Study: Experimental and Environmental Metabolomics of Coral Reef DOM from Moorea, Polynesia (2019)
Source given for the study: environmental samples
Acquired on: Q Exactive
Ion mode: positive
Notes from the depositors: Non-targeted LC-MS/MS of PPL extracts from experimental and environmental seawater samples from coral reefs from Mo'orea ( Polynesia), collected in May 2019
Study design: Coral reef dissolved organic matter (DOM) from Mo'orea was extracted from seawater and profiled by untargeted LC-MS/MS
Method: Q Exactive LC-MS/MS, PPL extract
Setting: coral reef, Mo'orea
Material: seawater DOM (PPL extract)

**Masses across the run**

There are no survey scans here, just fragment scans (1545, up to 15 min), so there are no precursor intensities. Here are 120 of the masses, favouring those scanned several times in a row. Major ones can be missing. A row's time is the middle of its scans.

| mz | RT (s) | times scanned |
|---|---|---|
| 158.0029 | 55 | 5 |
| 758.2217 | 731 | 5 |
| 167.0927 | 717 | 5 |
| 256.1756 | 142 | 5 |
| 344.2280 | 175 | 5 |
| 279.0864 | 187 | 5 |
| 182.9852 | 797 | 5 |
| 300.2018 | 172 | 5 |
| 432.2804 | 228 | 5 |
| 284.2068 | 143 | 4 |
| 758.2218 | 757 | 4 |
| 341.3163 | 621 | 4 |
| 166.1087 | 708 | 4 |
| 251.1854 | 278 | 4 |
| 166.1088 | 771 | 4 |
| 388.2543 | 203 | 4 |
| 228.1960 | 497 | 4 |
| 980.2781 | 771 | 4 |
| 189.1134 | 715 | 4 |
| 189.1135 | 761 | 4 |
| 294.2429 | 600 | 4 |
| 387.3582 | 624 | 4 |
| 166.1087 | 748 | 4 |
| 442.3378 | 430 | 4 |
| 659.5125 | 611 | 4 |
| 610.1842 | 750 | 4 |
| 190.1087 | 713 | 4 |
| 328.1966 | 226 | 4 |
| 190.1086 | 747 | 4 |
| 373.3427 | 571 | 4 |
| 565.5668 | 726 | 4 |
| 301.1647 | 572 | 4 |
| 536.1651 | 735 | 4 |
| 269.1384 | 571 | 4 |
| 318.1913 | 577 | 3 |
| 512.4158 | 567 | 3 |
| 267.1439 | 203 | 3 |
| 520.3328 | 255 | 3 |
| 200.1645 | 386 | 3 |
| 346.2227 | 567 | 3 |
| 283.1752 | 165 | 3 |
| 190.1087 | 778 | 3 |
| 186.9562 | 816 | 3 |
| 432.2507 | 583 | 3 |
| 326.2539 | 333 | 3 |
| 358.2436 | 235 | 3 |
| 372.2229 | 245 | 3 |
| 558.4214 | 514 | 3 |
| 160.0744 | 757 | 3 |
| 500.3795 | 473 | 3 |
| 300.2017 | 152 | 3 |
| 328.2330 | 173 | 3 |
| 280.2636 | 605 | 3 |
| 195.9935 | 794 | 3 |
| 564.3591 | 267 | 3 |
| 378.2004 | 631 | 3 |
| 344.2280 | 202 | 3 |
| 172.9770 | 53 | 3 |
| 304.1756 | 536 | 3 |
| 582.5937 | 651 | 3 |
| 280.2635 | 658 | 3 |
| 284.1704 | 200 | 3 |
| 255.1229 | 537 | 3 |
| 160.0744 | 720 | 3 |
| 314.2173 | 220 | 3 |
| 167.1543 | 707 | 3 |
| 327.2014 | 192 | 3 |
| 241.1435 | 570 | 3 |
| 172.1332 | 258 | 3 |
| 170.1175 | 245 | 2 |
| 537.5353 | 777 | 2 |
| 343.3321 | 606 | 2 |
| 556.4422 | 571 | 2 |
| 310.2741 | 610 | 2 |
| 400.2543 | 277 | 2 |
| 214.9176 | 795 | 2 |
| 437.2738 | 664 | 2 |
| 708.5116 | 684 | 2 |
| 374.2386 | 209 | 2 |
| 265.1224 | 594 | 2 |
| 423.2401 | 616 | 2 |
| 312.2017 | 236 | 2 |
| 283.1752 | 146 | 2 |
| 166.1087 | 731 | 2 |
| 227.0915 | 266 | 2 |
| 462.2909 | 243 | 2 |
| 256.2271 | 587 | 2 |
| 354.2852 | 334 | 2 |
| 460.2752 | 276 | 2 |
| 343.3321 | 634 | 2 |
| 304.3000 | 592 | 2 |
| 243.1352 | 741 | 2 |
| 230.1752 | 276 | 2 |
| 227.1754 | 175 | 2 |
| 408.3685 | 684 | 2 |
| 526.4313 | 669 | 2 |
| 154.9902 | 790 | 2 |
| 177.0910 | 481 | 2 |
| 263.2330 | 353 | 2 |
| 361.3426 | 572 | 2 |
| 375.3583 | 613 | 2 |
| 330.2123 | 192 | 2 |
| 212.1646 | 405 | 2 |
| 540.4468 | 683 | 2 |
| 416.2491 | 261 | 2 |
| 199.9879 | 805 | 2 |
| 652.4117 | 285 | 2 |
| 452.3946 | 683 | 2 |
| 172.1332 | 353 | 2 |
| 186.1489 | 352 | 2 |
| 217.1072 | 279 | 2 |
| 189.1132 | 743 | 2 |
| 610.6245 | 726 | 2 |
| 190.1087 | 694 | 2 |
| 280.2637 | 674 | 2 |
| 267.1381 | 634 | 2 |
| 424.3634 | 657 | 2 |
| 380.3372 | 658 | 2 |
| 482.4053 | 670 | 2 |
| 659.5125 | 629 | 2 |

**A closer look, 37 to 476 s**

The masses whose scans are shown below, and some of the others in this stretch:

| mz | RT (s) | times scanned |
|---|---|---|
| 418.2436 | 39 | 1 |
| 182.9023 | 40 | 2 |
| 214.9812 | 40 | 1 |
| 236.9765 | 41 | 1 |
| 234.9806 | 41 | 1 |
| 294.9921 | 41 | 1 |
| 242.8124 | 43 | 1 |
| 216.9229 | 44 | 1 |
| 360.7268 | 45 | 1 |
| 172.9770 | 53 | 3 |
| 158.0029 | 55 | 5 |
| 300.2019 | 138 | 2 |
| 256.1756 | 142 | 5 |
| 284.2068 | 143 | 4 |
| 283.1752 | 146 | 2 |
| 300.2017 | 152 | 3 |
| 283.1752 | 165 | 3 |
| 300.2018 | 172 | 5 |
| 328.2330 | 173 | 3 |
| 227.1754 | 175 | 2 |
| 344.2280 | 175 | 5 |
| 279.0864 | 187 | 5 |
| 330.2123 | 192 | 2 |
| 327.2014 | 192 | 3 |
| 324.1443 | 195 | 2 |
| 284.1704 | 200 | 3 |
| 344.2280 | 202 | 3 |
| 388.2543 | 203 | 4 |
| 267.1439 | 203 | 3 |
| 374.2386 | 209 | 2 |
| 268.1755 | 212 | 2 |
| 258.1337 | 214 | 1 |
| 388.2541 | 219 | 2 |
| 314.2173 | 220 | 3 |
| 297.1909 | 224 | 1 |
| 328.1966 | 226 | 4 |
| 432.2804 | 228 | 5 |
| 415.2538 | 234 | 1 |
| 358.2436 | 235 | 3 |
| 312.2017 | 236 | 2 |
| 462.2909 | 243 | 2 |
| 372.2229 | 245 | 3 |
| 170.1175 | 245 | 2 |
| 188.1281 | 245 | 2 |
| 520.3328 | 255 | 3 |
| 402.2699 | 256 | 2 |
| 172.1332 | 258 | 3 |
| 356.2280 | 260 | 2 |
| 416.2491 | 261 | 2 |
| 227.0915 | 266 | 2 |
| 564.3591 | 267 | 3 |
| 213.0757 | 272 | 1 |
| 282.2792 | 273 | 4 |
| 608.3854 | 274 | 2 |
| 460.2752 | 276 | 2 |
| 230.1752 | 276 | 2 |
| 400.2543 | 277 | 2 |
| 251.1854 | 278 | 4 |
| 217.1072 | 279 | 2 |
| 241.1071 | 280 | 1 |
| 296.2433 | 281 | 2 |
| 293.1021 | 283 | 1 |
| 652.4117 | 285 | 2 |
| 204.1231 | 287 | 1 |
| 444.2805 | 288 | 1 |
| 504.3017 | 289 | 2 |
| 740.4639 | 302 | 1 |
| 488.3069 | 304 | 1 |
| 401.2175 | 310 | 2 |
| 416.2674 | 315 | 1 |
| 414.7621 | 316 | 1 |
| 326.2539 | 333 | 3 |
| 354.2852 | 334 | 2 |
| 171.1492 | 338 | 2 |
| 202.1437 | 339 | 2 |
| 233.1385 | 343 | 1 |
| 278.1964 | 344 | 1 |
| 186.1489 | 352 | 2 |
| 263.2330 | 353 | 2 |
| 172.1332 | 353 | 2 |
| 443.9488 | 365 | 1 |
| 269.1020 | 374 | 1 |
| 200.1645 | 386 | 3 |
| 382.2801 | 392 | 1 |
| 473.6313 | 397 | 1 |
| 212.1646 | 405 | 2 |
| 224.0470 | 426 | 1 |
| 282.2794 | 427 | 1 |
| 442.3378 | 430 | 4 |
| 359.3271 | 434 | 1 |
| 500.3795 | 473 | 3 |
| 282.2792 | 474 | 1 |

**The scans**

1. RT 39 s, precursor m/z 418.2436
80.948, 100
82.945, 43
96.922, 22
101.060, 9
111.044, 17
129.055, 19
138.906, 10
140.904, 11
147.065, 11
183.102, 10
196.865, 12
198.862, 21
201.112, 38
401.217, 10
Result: Composition C20H36NO8+; not identified further. This scan alone may not settle the call. Some main peaks are unassigned, so the spectrum may be mixed.

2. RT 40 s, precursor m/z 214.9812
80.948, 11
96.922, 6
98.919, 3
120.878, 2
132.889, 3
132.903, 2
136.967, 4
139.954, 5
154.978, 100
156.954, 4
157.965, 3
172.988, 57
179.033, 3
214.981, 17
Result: Reads as inorganic or metal-containing ion.

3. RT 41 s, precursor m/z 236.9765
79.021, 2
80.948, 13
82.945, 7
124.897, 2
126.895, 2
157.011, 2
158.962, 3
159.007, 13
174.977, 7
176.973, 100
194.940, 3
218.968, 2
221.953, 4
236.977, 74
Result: Reads as inorganic or metal-containing ion.

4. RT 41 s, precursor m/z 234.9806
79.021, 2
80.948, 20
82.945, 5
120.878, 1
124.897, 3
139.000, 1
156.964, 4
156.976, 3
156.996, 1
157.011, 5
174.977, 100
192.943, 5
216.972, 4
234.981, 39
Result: Reads as inorganic or metal-containing ion.

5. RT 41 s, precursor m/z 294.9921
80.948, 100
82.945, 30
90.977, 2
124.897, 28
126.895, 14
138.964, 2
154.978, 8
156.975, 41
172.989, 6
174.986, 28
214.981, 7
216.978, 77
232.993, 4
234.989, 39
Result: Reads as inorganic or metal-containing ion.

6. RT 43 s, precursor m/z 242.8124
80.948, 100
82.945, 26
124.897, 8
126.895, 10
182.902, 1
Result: Reads as inorganic or metal-containing ion.

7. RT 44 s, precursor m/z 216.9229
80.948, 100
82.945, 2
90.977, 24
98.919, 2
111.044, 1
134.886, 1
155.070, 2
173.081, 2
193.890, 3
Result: Likely salt cluster ion: C2O2ClF3Na3+.

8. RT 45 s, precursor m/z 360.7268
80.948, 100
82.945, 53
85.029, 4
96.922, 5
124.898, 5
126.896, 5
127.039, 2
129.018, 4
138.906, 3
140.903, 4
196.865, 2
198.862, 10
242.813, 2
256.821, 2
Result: Reads as inorganic or metal-containing ion.

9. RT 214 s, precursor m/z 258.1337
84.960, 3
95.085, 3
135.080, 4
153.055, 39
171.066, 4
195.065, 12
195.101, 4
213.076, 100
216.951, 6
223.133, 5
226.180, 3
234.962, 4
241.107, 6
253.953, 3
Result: C12H20NO5+; most likely C12H16O5 as [M+NH4]+. No structure assigned.
Fragment ions:
  241.107 = C12H17O5+ (loss of NH3)
  213.076 = C10H13O5+ (loss of C2H7N)
  195.101 = C11H15O3+ (loss of CH5NO2)
  195.065 = C10H11O4+
  153.055 = C8H9O3+

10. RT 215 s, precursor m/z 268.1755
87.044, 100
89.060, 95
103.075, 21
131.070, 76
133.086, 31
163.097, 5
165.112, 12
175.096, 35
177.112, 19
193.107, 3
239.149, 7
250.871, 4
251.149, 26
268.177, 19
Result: C11H26NO6+; most likely C11H22O6 as [M+NH4]+. No structure assigned.
Possible structures for C11H22O6 [M+NH4]+ (probability):
  COCCOCCOCCOCCOCC=O (22%)
  methyl 3-[2-[2-(2-methoxyethoxy)ethoxy]ethoxy]propanoate, COCCOCCOCCOCCC(=O)OC (14%)
  none of these (64%)
Fragment ions:
  268.177 = C11H26NO6+ (precursor)
  251.149 = C11H23O6+ (loss of NH3)
  239.149 = C10H23O6+ (loss of CH3N)
  177.112 = C8H17O4+ (loss of C3H9NO2)
  175.096 = C8H15O4+
  165.112 = C7H17O4+
  163.097 = C7H15O4+
  133.086 = C6H13O3+
  131.070 = C6H11O3+
  103.075 = C5H11O2+
  89.060 = C4H9O2+
  87.044 = C4H7O2+

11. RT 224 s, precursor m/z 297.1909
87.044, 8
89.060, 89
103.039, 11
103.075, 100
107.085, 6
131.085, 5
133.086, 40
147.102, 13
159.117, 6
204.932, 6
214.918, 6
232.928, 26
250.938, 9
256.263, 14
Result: C13H29O7+; most likely C13H28O7 as [M+H]+. No structure assigned.
Possible structures for C13H28O7 [M+H]+ (probability):
  hexaethylene glycol monomethyl ether, COCCOCCOCCOCCOCCOCCO (46%)
  none of these (54%)
Fragment ions:
  159.117 = C12H15+
  147.102 = C7H15O3+
  133.086 = C6H13O3+
  131.085 = C10H11+
  107.085 = C8H11+
  103.075 = C5H11O2+
  103.039 = C4H7O3+
  89.060 = C4H9O2+
  87.044 = C4H7O2+

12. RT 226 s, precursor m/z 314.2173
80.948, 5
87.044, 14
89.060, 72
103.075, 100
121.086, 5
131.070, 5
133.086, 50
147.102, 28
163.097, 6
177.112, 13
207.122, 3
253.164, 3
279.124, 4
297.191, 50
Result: Comes out with scan 11, and together they fit one molecule, C13H28O7, as [M+H]+ there and [M+NH4]+ here. Likely hexaethylene glycol monomethyl ether, COCCOCCOCCOCCOCCOCCO (C13H28O7, [M+NH4]+). Likely class: Organooxygen compounds.
Possible structures for C13H28O7 [M+NH4]+ (probability):
  hexaethylene glycol monomethyl ether, COCCOCCOCCOCCOCCOCCO (80%)
  none of these (20%)
Fragment ions:
  297.191 = C13H29O7+ (loss of NH3)
  163.097 = C7H15O4+
  147.102 = C7H15O3+ (piece *CCOCCOCCOC)
  133.086 = C6H13O3+
  131.070 = C6H11O3+
  121.086 = C5H13O3+
  103.075 = C5H11O2+ (piece *CCOCCOC)
  89.060 = C4H9O2+
  87.044 = C4H7O2+

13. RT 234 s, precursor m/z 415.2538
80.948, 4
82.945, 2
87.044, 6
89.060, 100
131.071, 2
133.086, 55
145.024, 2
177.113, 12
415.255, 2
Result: Composition C18H39O10+; not identified further.
Fragment ions:
  415.255 = C18H39O10+ (precursor)
  177.113 = C8H17O4+
  133.086 = C6H13O3+
  89.060 = C4H9O2+
  87.044 = C4H7O2+

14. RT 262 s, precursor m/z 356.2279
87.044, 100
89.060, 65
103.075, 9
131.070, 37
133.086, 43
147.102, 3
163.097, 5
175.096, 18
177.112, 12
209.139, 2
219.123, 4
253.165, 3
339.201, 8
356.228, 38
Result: C15H34NO8+; most likely C15H30O8 as [M+NH4]+. No structure assigned.
Possible structures for C15H30O8 [M+NH4]+ (probability):
  COCCOCCOCCOCCOCCOCCC(=O)OC (40%)
  COCCOCCOCCOCCOCCOCCOCC=O (4%)
  none of these (56%)
Fragment ions:
  356.228 = C15H34NO8+ (precursor)
  339.201 = C15H31O8+ (loss of NH3)
  177.112 = C8H17O4+
  175.096 = C8H15O4+
  163.097 = C7H15O4+
  133.086 = C6H13O3+
  131.070 = C6H11O3+
  103.075 = C5H11O2+
  89.060 = C4H9O2+
  87.044 = C4H7O2+

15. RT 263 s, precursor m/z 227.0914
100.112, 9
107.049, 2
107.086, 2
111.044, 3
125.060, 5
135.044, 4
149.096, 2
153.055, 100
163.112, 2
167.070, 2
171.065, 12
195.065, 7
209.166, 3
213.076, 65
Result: C11H15O5+; most likely C11H14O5 as [M+H]+. No structure assigned.
Possible structures for C11H14O5 [M+H]+ (probability):
  COC(=O)C(C(C)=O)=C1C(=O)OCC1(C)C (6%)
  dimethyl 2,3-dimethyl-5-oxocyclopentene-1,3-dicarboxylate, COC(=O)C1=C(C)C(C)(C(=O)OC)CC1=O (4%)
  none of these (90%)
Fragment ions:
  213.076 = C10H13O5+ (loss of CH2)
  195.065 = C10H11O4+ (loss of CH4O)
  171.065 = C8H11O4+ (loss of C3H4O)
  153.055 = C8H9O3+ (loss of C3H6O2)
  135.044 = C8H7O2+ (loss of C3H8O3)
  125.060 = C7H9O2+

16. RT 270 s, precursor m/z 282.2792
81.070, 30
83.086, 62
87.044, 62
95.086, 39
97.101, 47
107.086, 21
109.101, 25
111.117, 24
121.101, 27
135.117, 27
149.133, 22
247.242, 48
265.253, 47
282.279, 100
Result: Composition C18H36NO+; not identified further. Likely class: Fatty Acyls.
Fragment ions:
  282.279 = C18H36NO+ (precursor)
  265.253 = C18H33O+ (loss of NH3)
  247.242 = C18H31+ (loss of H2O + NH3)
  149.133 = C11H17+
  135.117 = C10H15+
  121.101 = C9H13+
  111.117 = C8H15+
  109.101 = C8H13+
  107.086 = C8H11+
  97.101 = C7H13+
  95.086 = C7H11+
  83.086 = C6H11+
  81.070 = C6H9+

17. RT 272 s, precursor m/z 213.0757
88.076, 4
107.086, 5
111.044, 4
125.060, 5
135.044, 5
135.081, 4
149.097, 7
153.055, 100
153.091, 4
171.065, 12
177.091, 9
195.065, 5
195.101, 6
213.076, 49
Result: Composition C10H13O5+; not identified further.
Fragment ions:
  213.076 = C10H13O5+ (precursor)
  195.065 = C10H11O4+ (loss of H2O)
  171.065 = C8H11O4+ (loss of C2H2O)
  153.055 = C8H9O3+ (loss of C2H4O2)
  135.044 = C8H7O2+ (loss of C2H6O3)
  125.060 = C7H9O2+ (loss of C3H4O3)
  111.044 = C6H7O2+
  107.086 = C8H11+

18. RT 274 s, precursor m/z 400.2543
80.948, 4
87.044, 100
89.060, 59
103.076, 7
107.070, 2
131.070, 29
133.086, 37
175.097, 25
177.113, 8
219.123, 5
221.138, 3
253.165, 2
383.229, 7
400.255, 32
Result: C17H38NO9+; most likely C17H34O9 as [M+NH4]+. No structure assigned.
Fragment ions:
  400.255 = C17H38NO9+ (precursor)
  383.229 = C17H35O9+ (loss of NH3)
  219.123 = C10H19O5+
  177.113 = C8H17O4+
  175.097 = C8H15O4+
  133.086 = C6H13O3+
  131.070 = C6H11O3+
  103.076 = C5H11O2+
  89.060 = C4H9O2+
  87.044 = C4H7O2+

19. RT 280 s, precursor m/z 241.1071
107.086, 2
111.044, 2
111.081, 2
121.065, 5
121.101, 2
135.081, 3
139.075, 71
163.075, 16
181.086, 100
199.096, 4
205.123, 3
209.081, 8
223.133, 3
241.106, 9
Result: C12H17O5+; most likely C12H16O5 as [M+H]+. No structure assigned.
Fragment ions:
  241.106 = C12H17O5+ (precursor)
  209.081 = C11H13O4+ (loss of CH4O)
  181.086 = C10H13O3+ (loss of C2H4O2)
  163.075 = C10H11O2+ (loss of C2H6O3)
  139.075 = C8H11O2+
  121.065 = C8H9O+

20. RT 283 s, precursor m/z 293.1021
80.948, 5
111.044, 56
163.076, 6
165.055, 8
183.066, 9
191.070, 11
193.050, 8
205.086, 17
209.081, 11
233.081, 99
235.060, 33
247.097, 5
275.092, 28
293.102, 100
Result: C15H17O6+; most likely C15H16O6 as [M+H]+. No structure assigned.
Fragment ions:
  293.102 = C15H17O6+ (precursor)
  275.092 = C15H15O5+ (loss of H2O)
  247.097 = C14H15O4+ (loss of CH2O2)
  235.060 = C12H11O5+ (loss of C3H6O)
  233.081 = C13H13O4+ (loss of C2H4O2)
  209.081 = C11H13O4+ (loss of C4H4O2)
  205.086 = C12H13O3+ (loss of C3H4O3)
  193.050 = C10H9O4+
  191.070 = C11H11O3+
  183.066 = C9H11O4+
  165.055 = C9H9O3+
  163.076 = C10H11O2+
  111.044 = C6H7O2+

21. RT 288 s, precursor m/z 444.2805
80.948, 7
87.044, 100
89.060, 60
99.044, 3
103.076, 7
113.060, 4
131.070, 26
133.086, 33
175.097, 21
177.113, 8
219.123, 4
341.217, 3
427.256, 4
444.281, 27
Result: C19H42NO10+; most likely C19H38O10 as [M+NH4]+. No structure assigned.
Possible structures for C19H38O10 [M+NH4]+ (probability):
  COCCOCCOCCOCCOCCOCCOCCOCCC(=O)OC (14%)
  OCCOCCOCCOCCOCCOCCOCCOCCOCC1CO1 (5%)
  none of these (81%)
Fragment ions:
  444.281 = C19H42NO10+ (precursor)
  177.113 = C8H17O4+
  175.097 = C8H15O4+
  133.086 = C6H13O3+
  131.070 = C6H11O3+
  103.076 = C5H11O2+
  89.060 = C4H9O2+
  87.044 = C4H7O2+

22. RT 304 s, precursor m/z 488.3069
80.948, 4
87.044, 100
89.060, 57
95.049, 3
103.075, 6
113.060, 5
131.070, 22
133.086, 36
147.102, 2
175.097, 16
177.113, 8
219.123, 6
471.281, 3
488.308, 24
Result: C21H46NO11+; most likely C21H42O11 as [M+NH4]+. No structure assigned.
Possible structures (probability):
  OCCOCCOCCOCCOCCOCCOCCOCCOCCOCC1CO1 as [M+NH4]+ (12%)
  COCCOCCOCCOCCOCCOCCOCCOCCOCCC(=O)OC as [M+NH4]+ (9%)
  NCOCCOCCOCCOCCOCCOCCOCCOCCOCCOCCO as [M+H]+ (5%)
  none of these (74%)
Fragment ions:
  488.308 = C21H46NO11+ (precursor)
  219.123 = C10H19O5+
  177.113 = C8H17O4+
  175.097 = C8H15O4+
  133.086 = C6H13O3+
  131.070 = C6H11O3+
  113.060 = C6H9O2+
  103.075 = C5H11O2+
  89.060 = C4H9O2+
  87.044 = C4H7O2+

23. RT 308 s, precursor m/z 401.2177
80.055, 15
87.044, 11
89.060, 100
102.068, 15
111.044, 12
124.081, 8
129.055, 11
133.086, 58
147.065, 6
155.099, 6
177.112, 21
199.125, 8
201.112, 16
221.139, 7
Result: C20H33O8+; most likely C20H32O8 as [M+H]+. No structure assigned.
Fragment ions:
  221.139 = C10H21O5+
  201.112 = C10H17O4+
  177.112 = C8H17O4+
  147.065 = C6H11O4+
  133.086 = C6H13O3+
  129.055 = C6H9O3+
  111.044 = C6H7O2+
  89.060 = C4H9O2+
  87.044 = C4H7O2+

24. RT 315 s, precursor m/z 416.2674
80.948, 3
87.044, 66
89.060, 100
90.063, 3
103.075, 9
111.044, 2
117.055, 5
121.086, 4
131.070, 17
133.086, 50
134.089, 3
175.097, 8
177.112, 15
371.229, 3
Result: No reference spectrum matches. No formula scored well. Fragments with one fitting formula: 133.086 C6H13O3+, 131.070 C6H11O3+, 103.075 C5H11O2+, 89.060 C4H9O2+, 87.044 C4H7O2+.

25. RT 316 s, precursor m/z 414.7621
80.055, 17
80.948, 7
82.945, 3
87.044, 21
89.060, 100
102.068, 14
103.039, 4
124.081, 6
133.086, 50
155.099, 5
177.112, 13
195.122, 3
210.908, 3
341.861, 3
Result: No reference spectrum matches. No formula scored well. Fragments with one fitting formula: 133.086 C6H13O3+, 89.060 C4H9O2+, 87.044 C4H7O2+.

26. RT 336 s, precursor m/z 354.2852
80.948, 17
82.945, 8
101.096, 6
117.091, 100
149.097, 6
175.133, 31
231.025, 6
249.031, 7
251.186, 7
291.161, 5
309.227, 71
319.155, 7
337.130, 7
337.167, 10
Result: C17H40NO6+; most likely C17H36O6 as [M+NH4]+. No structure assigned. Likely class: Organooxygen compounds.
Possible structures for C17H36O6 [M+NH4]+ (probability):
  CCOCC(C)OCC(C)OCC(C)OCC(C)OCC(C)O (43%)
  CCOC(C)COC(C)COC(C)COC(C)COC(C)CO (11%)
  CCOCCCOCCCOCCCOCCCOCCCO (in silico) (3%)
  none of these (43%)
Fragment ions:
  309.227 = C15H33O6+ (loss of C2H7N)
  251.186 = C12H27O5+
  175.133 = C9H19O3+
  117.091 = C6H13O2+
  101.096 = C6H13O+

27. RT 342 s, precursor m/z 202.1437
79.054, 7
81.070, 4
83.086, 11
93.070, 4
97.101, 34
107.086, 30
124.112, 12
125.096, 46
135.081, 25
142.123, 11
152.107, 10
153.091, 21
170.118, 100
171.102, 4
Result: Composition C10H20NO3+; not identified further. Likely class: Fatty Acyls.
Fragment ions:
  170.118 = C9H16NO2+ (loss of CH4O)
  153.091 = C9H13O2+
  152.107 = C9H14NO+
  142.123 = C8H16NO+ (loss of C2H4O2)
  135.081 = C9H11O+
  125.096 = C8H13O+ (loss of C2H7NO2)
  124.112 = C8H14N+ (loss of C2H6O3)
  107.086 = C8H11+
  97.101 = C7H13+
  93.070 = C7H9+
  83.086 = C6H11+
  79.054 = C6H7+

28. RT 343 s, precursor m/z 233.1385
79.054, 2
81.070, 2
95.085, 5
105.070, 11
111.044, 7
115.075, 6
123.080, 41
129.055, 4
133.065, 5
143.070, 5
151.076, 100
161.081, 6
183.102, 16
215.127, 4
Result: C11H21O5+; most likely C11H20O5 as [M+H]+. No structure assigned.
Fragment ions:
  183.102 = C10H15O3+
  161.081 = C7H13O4+ (loss of C4H8O)
  151.076 = C9H11O2+
  143.070 = C7H11O3+ (loss of C4H10O2)
  133.065 = C9H9O+
  123.080 = C8H11O+
  115.075 = C6H11O2+
  111.044 = C6H7O2+
  105.070 = C8H9+
  95.085 = C7H11+

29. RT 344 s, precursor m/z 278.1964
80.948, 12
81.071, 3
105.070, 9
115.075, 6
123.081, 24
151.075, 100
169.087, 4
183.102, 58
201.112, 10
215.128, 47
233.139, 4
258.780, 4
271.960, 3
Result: Composition C13H28NO5+; not identified further.
Fragment ions:
  215.128 = C11H19O4+
  201.112 = C10H17O4+
  183.102 = C10H15O3+
  151.075 = C9H11O2+
  123.081 = C8H11O+
  115.075 = C6H11O2+
  105.070 = C8H9+

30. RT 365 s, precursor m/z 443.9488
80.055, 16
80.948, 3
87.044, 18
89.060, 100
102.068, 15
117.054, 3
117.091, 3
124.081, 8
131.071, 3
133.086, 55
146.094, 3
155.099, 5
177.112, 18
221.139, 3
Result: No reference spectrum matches. No formula scored well. Fragments with one fitting formula: 133.086 C6H13O3+, 89.060 C4H9O2+, 87.044 C4H7O2+.

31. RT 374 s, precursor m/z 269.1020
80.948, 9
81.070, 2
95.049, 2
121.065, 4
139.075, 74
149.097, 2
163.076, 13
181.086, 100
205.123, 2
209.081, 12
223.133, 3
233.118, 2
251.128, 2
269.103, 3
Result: C13H17O6+; most likely C13H16O6 as [M+H]+. No structure assigned.
Fragment ions:
  269.103 = C13H17O6+ (precursor)
  209.081 = C11H13O4+ (loss of C2H4O2)
  181.086 = C10H13O3+ (loss of C3H4O3)
  163.076 = C10H11O2+
  139.075 = C8H11O2+

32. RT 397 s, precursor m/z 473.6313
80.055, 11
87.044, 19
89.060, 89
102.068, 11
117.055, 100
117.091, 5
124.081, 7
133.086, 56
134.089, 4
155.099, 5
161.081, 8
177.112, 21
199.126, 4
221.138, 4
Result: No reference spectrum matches. No formula scored well. Fragments with one fitting formula: 161.081 C7H13O4+, 133.086 C6H13O3+, 117.091 C6H13O2+, 117.055 C5H9O3+, 89.060 C4H9O2+, 87.044 C4H7O2+.

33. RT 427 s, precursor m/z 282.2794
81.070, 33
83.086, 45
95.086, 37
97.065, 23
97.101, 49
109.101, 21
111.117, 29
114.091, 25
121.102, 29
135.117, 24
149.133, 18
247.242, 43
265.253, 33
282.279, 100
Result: A weak lead: FA 18:1 amide, C18H35NO, [M+H]+.
Fragment ions:
  282.279 = C18H36NO+ (precursor)
  265.253 = C18H33O+ (loss of NH3)
  247.242 = C18H31+ (loss of H2O + NH3)
  149.133 = C11H17+
  135.117 = C10H15+
  121.102 = C9H13+
  114.091 = C6H12NO+
  111.117 = C8H15+
  109.101 = C8H13+
  97.101 = C7H13+
  97.065 = C6H9O+
  95.086 = C7H11+
  83.086 = C6H11+
  81.070 = C6H9+

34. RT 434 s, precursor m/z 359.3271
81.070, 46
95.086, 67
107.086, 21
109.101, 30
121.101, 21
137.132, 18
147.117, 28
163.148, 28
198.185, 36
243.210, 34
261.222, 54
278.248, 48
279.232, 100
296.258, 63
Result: Tentative composition C20H43N2O3+. The call may need more than this one scan.
Fragment ions:
  296.258 = C18H34NO2+
  278.248 = C18H32NO+
  198.185 = C12H24NO+
  163.148 = C12H19+
  147.117 = C11H15+
  137.132 = C10H17+
  121.101 = C9H13+
  109.101 = C8H13+
  107.086 = C8H11+
  95.086 = C7H11+
  81.070 = C6H9+

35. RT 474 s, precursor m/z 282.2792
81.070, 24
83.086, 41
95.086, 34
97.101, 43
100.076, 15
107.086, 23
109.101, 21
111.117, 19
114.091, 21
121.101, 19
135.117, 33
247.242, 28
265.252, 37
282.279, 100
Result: A weak lead: FA 18:1 amide, C18H35NO, [M+H]+.
Fragment ions:
  282.279 = C18H36NO+ (precursor)
  265.252 = C18H33O+ (loss of NH3)
  247.242 = C18H31+ (loss of H2O + NH3)
  135.117 = C10H15+
  121.101 = C9H13+
  114.091 = C6H12NO+
  111.117 = C8H15+
  109.101 = C8H13+
  107.086 = C8H11+
  100.076 = C5H10NO+
  97.101 = C7H13+
  95.086 = C7H11+
  83.086 = C6H11+
  81.070 = C6H9+

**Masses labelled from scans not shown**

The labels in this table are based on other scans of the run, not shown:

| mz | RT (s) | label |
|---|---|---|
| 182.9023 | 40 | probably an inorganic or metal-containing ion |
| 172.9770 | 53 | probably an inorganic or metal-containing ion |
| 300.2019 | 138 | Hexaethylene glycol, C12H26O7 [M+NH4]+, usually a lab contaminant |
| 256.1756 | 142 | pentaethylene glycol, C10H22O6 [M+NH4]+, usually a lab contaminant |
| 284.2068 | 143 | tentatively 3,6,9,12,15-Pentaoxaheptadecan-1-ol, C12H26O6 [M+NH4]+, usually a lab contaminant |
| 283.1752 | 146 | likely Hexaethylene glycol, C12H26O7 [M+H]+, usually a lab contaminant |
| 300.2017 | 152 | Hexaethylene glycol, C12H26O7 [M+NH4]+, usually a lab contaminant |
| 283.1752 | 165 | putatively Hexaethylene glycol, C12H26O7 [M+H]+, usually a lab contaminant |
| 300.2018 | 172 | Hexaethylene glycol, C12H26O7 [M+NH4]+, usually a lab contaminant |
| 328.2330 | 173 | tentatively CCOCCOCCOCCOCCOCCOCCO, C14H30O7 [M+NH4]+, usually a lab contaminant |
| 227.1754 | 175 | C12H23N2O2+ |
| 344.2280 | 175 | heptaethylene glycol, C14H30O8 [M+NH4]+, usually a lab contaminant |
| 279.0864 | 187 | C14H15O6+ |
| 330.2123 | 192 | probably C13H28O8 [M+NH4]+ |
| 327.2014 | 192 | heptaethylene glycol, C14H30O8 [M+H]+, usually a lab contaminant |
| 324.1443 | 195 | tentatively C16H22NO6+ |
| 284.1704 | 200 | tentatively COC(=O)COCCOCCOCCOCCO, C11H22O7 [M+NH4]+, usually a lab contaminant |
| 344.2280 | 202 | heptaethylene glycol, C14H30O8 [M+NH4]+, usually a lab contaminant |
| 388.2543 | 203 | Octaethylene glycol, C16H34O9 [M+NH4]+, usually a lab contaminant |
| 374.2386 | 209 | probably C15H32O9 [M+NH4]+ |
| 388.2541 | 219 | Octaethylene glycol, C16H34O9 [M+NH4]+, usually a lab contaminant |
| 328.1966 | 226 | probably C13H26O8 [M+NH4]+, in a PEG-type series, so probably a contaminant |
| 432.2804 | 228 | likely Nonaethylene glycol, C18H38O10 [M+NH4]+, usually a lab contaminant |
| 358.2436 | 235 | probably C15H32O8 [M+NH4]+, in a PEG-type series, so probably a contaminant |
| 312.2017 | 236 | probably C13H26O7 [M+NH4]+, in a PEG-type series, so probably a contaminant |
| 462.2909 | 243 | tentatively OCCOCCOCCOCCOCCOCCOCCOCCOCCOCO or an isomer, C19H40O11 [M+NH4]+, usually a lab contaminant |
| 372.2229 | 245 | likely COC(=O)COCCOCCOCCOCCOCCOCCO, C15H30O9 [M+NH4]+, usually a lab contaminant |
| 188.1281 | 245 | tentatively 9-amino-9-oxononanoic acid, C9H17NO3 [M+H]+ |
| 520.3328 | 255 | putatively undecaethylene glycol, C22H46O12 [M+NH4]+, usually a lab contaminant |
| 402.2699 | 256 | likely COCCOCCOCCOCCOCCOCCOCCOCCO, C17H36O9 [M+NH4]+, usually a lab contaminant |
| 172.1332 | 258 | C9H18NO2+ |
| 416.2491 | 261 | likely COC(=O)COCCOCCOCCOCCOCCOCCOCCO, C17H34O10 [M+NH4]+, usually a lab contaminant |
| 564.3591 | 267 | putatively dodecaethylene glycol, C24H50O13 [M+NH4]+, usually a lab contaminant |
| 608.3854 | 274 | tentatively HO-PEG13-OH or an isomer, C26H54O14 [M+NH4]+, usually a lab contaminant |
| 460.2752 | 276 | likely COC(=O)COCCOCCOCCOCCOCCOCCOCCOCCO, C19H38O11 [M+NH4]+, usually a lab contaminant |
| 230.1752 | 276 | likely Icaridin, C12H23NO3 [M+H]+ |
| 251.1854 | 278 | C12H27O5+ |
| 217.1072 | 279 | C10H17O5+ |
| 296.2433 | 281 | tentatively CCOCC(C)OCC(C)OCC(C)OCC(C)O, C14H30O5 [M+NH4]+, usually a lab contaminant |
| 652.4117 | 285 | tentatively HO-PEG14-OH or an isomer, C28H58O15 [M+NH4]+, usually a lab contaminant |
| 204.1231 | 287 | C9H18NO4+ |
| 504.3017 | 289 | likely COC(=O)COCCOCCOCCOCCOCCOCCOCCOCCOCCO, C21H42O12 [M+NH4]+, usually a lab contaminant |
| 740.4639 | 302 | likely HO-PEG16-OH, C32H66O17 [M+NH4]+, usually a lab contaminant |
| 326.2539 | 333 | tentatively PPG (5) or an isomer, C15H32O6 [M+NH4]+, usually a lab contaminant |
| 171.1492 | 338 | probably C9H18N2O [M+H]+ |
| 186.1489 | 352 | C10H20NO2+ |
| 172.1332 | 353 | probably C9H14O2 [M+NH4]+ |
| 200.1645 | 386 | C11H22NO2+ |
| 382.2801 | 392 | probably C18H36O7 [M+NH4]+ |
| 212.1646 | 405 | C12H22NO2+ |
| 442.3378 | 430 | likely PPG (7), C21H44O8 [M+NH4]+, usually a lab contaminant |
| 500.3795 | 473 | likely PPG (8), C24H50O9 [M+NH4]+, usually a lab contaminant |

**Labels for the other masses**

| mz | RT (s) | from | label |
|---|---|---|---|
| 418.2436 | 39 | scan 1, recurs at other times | probably C20H36NO8+ (the spectrum may be mixed) (perhaps background, or a peak's tail) |
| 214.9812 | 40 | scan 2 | probably an inorganic or metal-containing ion |
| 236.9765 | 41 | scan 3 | probably an inorganic or metal-containing ion |
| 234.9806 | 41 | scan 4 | probably an inorganic or metal-containing ion |
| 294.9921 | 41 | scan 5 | probably an inorganic or metal-containing ion |
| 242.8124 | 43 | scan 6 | probably an inorganic or metal-containing ion |
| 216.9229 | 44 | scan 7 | probably a salt cluster ion |
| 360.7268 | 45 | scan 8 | probably an inorganic or metal-containing ion |
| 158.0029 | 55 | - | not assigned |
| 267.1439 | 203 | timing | probably [M+H]+ of the molecule that gives 284.1704 (tentatively COC(=O)COCCOCCOCCOCCO), usually a lab contaminant |
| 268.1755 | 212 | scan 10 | probably C11H22O6 [M+NH4]+, in a PEG-type series, so probably a contaminant |
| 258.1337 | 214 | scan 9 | probably C12H16O5 [M+NH4]+ |
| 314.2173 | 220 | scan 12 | likely hexaethylene glycol monomethyl ether, C13H28O7 [M+NH4]+, usually a lab contaminant |
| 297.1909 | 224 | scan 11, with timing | probably [M+H]+ of the molecule that gives 314.2173 (likely hexaethylene glycol monomethyl ether), usually a lab contaminant |
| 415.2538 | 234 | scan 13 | C18H39O10+ |
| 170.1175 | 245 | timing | probably [M+H-H2O]+ of the molecule that gives 188.1281 (tentatively 9-amino-9-oxononanoic acid) |
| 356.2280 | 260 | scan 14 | probably C15H30O8 [M+NH4]+, in a PEG-type series, so probably a contaminant |
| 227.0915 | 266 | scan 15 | probably C11H14O5 [M+H]+ |
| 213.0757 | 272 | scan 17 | C10H13O5+ |
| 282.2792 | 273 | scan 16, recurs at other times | C18H36NO+ (perhaps background, or a peak's tail) |
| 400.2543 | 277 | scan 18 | probably C17H34O9 [M+NH4]+, in a PEG-type series, so probably a contaminant |
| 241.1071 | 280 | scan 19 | probably C12H16O5 [M+H]+ |
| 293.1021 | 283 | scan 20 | probably C15H16O6 [M+H]+ |
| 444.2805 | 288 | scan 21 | probably C19H38O10 [M+NH4]+, in a PEG-type series, so probably a contaminant |
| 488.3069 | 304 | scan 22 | probably C21H42O11 [M+NH4]+, in a PEG-type series, so probably a contaminant |
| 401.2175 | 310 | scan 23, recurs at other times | probably C20H32O8 [M+H]+ (perhaps background, or a peak's tail) |
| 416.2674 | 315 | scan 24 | not assigned |
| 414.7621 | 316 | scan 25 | not assigned |
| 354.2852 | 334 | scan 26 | probably C17H36O6 [M+NH4]+ |
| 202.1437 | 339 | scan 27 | C10H20NO3+ |
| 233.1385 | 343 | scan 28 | probably C11H20O5 [M+H]+ |
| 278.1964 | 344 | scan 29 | C13H28NO5+ |
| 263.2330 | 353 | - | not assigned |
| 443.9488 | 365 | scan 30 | not assigned |
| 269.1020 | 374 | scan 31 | probably C13H16O6 [M+H]+ |
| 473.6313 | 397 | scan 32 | not assigned |
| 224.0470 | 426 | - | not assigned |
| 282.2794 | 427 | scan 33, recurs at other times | tentatively FA 18:1 amide, C18H35NO [M+H]+, usually a lab contaminant (perhaps background, or a peak's tail) |
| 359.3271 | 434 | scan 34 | tentatively C20H43N2O3+ |
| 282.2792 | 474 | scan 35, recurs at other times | tentatively FA 18:1 amide, C18H35NO [M+H]+, usually a lab contaminant (perhaps background, or a peak's tail) |

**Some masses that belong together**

- At 200 s, 2 masses probably come from one molecule, tentatively COC(=O)COCCOCCOCCOCCO (C11H22O7), usually a lab contaminant: 284.1704 [M+NH4]+ and 267.1439 [M+H]+.
- At 220 s, 2 masses probably come from one molecule, likely hexaethylene glycol monomethyl ether (C13H28O7), usually a lab contaminant: 314.2173 [M+NH4]+ and 297.1909 [M+H]+.
- At 245 s, 2 masses probably come from one molecule, tentatively 9-amino-9-oxononanoic acid (C9H17NO3): 188.1281 [M+H]+ and 170.1175 [M+H-H2O]+.